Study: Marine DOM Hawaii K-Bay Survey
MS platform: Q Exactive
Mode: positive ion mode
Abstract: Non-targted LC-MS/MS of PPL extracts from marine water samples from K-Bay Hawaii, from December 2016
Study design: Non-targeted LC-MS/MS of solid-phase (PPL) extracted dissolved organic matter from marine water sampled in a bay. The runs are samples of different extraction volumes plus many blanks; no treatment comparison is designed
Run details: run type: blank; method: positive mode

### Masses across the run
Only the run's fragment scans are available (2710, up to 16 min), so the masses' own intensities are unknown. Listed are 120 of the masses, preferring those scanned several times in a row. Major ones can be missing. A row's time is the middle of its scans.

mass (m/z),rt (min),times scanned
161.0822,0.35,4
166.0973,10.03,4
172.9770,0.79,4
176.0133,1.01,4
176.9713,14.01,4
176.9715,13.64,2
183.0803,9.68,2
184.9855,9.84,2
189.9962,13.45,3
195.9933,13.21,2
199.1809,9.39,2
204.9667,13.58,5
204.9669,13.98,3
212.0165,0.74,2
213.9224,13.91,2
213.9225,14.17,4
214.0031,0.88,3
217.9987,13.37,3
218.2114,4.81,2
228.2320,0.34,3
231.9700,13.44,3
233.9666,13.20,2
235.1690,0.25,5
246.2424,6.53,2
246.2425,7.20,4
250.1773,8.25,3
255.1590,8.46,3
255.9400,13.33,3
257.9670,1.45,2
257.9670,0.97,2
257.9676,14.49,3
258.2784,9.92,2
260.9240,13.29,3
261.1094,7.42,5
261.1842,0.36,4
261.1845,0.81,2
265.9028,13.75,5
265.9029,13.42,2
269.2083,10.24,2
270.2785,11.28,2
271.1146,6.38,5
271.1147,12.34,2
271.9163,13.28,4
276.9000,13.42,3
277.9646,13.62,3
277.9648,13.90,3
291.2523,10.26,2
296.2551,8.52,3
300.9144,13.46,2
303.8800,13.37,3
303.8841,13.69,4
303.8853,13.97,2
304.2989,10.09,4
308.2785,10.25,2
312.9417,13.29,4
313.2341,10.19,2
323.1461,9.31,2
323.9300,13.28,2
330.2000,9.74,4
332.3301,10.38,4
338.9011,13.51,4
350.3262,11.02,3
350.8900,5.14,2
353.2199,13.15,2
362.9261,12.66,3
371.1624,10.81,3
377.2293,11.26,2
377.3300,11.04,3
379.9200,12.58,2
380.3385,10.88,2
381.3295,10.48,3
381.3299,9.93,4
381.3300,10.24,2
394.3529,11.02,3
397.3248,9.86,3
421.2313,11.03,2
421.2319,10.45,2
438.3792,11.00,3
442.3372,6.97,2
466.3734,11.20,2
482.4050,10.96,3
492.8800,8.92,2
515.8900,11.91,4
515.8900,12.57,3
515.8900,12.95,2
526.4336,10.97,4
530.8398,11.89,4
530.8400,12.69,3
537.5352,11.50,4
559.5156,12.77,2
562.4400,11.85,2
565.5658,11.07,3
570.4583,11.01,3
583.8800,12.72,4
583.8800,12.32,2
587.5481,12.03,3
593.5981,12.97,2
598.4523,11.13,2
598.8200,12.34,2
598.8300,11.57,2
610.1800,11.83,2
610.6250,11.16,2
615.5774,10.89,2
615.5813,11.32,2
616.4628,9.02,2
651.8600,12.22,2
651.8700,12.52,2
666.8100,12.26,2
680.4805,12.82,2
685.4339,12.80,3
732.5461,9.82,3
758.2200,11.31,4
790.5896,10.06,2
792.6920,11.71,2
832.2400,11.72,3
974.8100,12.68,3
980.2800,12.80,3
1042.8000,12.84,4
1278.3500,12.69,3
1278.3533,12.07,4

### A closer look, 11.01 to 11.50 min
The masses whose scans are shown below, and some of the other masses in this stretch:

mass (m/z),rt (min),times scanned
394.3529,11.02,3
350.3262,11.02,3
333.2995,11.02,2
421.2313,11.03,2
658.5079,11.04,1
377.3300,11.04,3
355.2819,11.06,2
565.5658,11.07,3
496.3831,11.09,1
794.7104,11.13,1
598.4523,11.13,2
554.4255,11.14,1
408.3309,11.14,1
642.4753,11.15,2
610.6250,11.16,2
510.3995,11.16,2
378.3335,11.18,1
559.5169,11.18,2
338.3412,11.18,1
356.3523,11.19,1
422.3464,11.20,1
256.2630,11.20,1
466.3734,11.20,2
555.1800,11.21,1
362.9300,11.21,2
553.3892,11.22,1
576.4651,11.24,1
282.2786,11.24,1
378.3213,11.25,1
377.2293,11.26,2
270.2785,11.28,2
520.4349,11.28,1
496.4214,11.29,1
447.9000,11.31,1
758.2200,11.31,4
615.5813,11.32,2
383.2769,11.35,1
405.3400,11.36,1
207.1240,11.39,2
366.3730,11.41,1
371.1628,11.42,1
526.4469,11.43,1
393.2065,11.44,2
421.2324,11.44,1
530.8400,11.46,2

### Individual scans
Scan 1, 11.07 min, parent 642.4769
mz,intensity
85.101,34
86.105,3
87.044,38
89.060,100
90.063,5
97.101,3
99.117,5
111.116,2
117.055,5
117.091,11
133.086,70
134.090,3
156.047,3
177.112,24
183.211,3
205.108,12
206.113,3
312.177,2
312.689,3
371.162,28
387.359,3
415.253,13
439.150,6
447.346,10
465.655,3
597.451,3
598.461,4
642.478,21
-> Assigned product ions: 133.086 C6H13O3+, 89.060 C4H9O2+, 87.044 C4H7O2+. Ion C32H68NO11+, likely [M+NH4]+ of C32H64O11; structure open. Likely class: Carboxylic acids and derivatives.

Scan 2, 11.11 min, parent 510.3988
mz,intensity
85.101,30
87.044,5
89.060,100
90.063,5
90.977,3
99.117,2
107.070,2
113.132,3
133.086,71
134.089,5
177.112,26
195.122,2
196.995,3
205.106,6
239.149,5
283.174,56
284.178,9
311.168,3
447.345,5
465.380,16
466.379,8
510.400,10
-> Precursor loses CH3NO to 465.380. Peaks explained: 283.174 C12H27O7+, 133.086 C6H13O3+, 89.060 C4H9O2+, 85.101 C6H13+. Ion C26H56NO8+, likely [M+NH4]+ of C26H52O8; structure open.

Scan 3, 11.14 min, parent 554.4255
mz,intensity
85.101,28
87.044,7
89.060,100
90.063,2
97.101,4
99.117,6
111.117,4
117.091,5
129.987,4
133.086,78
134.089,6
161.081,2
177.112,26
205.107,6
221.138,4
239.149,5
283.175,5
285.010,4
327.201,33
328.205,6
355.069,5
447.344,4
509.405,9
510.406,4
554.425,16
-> Ion C28H60NO9+, likely [M+NH4]+ of C28H56O9; structure open. Likely class: Carboxylic acids and derivatives.
Structure candidates for C28H56O9 [M+NH4]+, most likely first:
- CCCCCCCCCCCCCOCCOCCOCCOCCOCCOCCOCCOC=O (in silico), p=14%
- not listed, p=86%

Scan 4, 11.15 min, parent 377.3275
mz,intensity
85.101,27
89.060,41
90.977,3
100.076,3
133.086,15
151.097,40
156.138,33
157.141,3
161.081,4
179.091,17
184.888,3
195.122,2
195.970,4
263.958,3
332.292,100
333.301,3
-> Best ion formula, uncertain: C21H45O5+. A better scan would help confirm this.
Structure candidates for C21H44O5 [M+H]+, most likely first:
- 2-[2-[2-(2-tridecoxyethoxy)ethoxy]ethoxy]ethanol, CCCCCCCCCCCCCOCCOCCOCCOCCO, p=38%
- not listed, p=62%

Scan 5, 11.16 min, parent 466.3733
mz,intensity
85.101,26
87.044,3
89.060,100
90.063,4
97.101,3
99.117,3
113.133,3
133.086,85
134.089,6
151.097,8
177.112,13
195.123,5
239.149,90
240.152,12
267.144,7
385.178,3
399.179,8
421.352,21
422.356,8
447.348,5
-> Fragment formulas: 421.352 C23H49O6+, 267.144 C11H23O7+, 239.149 C10H23O6+, 195.123 C8H19O5+, 151.097 C6H15O4+, 85.101 C6H13+. Ion C24H52NO7+, likely [M+NH4]+ of C24H48O7; structure open. Likely class: Carboxylic acids and derivatives.

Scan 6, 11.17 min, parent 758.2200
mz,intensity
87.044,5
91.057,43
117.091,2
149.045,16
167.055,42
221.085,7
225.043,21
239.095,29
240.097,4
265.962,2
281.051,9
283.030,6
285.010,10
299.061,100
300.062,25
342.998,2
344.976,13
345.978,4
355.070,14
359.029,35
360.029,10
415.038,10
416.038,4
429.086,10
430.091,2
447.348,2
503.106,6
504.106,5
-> Reads as siloxane background ion.

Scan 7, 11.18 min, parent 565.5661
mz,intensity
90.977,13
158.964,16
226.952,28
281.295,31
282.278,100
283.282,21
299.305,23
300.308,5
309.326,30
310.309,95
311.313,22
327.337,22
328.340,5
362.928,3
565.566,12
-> Fragment formulas: 310.309 C20H40NO+, 282.278 C18H36NO+. [M+H]+ of C36H72N2O2; probably N-[2-(hexadecanoylamino)ethyl]octadecanamide, CCCCCCCCCCCCCCCCCC(=O)NCCNC(=O)CCCCCCCCCCCCCCC or a near isomer. Likely class: Fatty Acyls.

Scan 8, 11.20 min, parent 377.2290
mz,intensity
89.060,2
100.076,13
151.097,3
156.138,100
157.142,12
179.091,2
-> Tentative formulas, best first: C17H33N2O7+ 0.15. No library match.

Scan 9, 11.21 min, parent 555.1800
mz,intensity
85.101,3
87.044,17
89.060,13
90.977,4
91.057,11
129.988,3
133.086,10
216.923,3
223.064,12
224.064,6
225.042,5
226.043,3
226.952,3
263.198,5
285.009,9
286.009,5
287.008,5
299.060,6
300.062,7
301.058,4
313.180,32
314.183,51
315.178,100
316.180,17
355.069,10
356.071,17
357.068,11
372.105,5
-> Best ion formula, uncertain: C20H35N4O10S2+. The call may need more than this one scan.

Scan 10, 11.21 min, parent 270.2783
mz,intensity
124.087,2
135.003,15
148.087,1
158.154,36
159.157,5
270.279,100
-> Ion C17H36NO+, likely [M+H]+ of C17H35NO; structure open.
Structure candidates for C17H35NO [M+H]+, most likely first:
- N-octylnonanamide, CCCCCCCCNC(=O)CCCCCCCC, p=12%
- not listed, p=88%

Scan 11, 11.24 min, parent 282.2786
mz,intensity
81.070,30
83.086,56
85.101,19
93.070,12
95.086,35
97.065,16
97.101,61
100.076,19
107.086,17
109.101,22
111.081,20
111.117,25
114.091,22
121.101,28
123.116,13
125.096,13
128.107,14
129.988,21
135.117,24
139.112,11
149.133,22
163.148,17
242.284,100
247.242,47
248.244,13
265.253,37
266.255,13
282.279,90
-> Fragments: 247.242 C18H31+, 97.101 C7H13+, 83.086 C6H11+. Composition C18H36NO+; not identified further. Possibly formed in the source.

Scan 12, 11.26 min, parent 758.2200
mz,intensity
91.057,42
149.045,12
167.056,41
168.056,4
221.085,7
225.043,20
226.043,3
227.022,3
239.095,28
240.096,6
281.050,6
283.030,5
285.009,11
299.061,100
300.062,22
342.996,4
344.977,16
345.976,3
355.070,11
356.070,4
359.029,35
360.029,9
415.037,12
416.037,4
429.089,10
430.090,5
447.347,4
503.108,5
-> Reads as siloxane background ion.

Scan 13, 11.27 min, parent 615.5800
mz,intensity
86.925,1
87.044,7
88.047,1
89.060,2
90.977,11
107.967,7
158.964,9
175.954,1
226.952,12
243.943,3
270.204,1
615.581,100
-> Reads as inorganic or metal-containing ion.

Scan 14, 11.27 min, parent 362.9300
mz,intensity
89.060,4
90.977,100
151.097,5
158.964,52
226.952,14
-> Reads as salt cluster ion.

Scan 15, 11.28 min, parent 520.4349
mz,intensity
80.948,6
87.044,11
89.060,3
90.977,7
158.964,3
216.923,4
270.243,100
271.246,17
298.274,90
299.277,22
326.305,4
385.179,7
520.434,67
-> Tentative formulas, best first: C32H58NO4+ 0.44. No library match.

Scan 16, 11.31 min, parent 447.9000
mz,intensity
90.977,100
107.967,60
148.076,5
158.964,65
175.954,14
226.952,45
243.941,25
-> Reads as inorganic or metal-containing ion.

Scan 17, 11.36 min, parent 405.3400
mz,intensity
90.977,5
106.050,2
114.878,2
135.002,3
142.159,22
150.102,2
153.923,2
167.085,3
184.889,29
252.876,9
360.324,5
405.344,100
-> Formula: undetermined. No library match.

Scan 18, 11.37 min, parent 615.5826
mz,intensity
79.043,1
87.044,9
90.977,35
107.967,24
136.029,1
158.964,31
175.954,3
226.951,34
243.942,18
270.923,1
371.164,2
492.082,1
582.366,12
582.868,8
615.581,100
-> Reads as inorganic or metal-containing ion.

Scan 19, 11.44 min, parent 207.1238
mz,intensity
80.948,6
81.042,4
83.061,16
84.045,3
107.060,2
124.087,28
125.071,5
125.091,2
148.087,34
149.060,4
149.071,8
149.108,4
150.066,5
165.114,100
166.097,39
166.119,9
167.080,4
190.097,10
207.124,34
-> Composition C10H15N4O+; not identified further.

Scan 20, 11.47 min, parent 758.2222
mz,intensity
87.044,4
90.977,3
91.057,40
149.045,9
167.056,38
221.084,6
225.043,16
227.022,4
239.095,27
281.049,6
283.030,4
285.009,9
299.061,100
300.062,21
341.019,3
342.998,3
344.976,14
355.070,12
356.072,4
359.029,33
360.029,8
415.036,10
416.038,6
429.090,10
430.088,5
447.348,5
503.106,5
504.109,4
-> Reads as siloxane background ion.

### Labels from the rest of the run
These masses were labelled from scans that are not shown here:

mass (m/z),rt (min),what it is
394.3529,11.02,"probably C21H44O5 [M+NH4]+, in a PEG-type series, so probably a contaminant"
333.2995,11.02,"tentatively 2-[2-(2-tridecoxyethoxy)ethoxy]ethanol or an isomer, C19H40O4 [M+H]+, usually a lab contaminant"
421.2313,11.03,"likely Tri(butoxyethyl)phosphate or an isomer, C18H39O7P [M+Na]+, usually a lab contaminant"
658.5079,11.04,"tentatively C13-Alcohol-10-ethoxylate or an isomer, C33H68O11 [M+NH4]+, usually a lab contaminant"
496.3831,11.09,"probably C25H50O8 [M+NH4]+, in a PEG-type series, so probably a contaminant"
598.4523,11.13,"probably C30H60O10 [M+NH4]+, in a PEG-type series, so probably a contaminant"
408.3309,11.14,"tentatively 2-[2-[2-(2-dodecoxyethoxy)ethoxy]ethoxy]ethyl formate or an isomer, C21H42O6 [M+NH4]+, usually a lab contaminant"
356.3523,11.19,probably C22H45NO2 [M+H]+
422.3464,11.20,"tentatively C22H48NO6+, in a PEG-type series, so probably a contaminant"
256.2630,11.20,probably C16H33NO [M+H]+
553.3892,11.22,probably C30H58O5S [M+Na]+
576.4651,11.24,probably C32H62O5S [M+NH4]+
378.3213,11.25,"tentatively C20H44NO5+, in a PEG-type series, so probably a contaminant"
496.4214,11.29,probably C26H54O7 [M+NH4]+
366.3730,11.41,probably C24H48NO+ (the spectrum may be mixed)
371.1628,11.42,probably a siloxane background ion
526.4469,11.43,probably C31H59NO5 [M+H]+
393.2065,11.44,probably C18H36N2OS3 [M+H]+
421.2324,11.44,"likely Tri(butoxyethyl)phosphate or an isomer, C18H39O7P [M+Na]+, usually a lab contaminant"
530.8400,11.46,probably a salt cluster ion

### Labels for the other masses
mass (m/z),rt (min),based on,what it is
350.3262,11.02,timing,"probably [M+NH4]+ of the molecule that gives 333.2995 (tentatively 2-[2-(2-tridecoxyethoxy)ethoxy]ethanol or an isomer), usually a lab contaminant"
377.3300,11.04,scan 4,tentatively C21H45O5+
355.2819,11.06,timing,"probably [M+Na]+ of the molecule that gives 333.2995 (tentatively 2-[2-(2-tridecoxyethoxy)ethoxy]ethanol or an isomer), usually a lab contaminant"
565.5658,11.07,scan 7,"likely N-[2-(hexadecanoylamino)ethyl]octadecanamide or an isomer, C36H72N2O2 [M+H]+, usually a lab contaminant"
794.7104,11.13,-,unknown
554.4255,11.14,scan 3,"probably C28H56O9 [M+NH4]+, in a PEG-type series, so probably a contaminant"
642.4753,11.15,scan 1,"probably C32H64O11 [M+NH4]+, in a PEG-type series, so probably a contaminant"
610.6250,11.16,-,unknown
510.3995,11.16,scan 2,"probably C26H52O8 [M+NH4]+, in a PEG-type series, so probably a contaminant"
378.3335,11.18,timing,probably [M+Na]+ of the molecule that gives 356.3523 (C22H45NO2)
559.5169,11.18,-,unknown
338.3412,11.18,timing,probably [M+H-H2O]+ of the molecule that gives 356.3523 (C22H45NO2)
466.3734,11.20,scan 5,"probably C24H48O7 [M+NH4]+, in a PEG-type series, so probably a contaminant"
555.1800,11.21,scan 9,tentatively C20H35N4O10S2+
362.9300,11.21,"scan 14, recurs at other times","probably a salt cluster ion (perhaps background, or a peak's tail)"
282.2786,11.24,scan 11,C18H36NO+
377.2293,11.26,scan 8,unknown
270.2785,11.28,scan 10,probably C17H35NO [M+H]+
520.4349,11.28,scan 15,unknown
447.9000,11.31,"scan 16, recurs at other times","probably an inorganic or metal-containing ion (perhaps background, or a peak's tail)"
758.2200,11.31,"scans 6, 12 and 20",probably a siloxane background ion
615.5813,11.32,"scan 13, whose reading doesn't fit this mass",unknown
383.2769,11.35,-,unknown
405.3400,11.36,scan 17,unknown
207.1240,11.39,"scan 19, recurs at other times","C10H15N4O+ (perhaps background, or a peak's tail)"

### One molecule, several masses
- At 11.02 min, 3 masses probably come from one molecule, tentatively 2-[2-(2-tridecoxyethoxy)ethoxy]ethanol or an isomer (C19H40O4), usually a lab contaminant: 333.2995 [M+H]+, 355.2819 [M+Na]+ and 350.3262 [M+NH4]+.
- At 11.19 min, 3 masses probably come from one molecule, C22H45NO2: 356.3523 [M+H]+, 378.3335 [M+Na]+ and 338.3412 [M+H-H2O]+.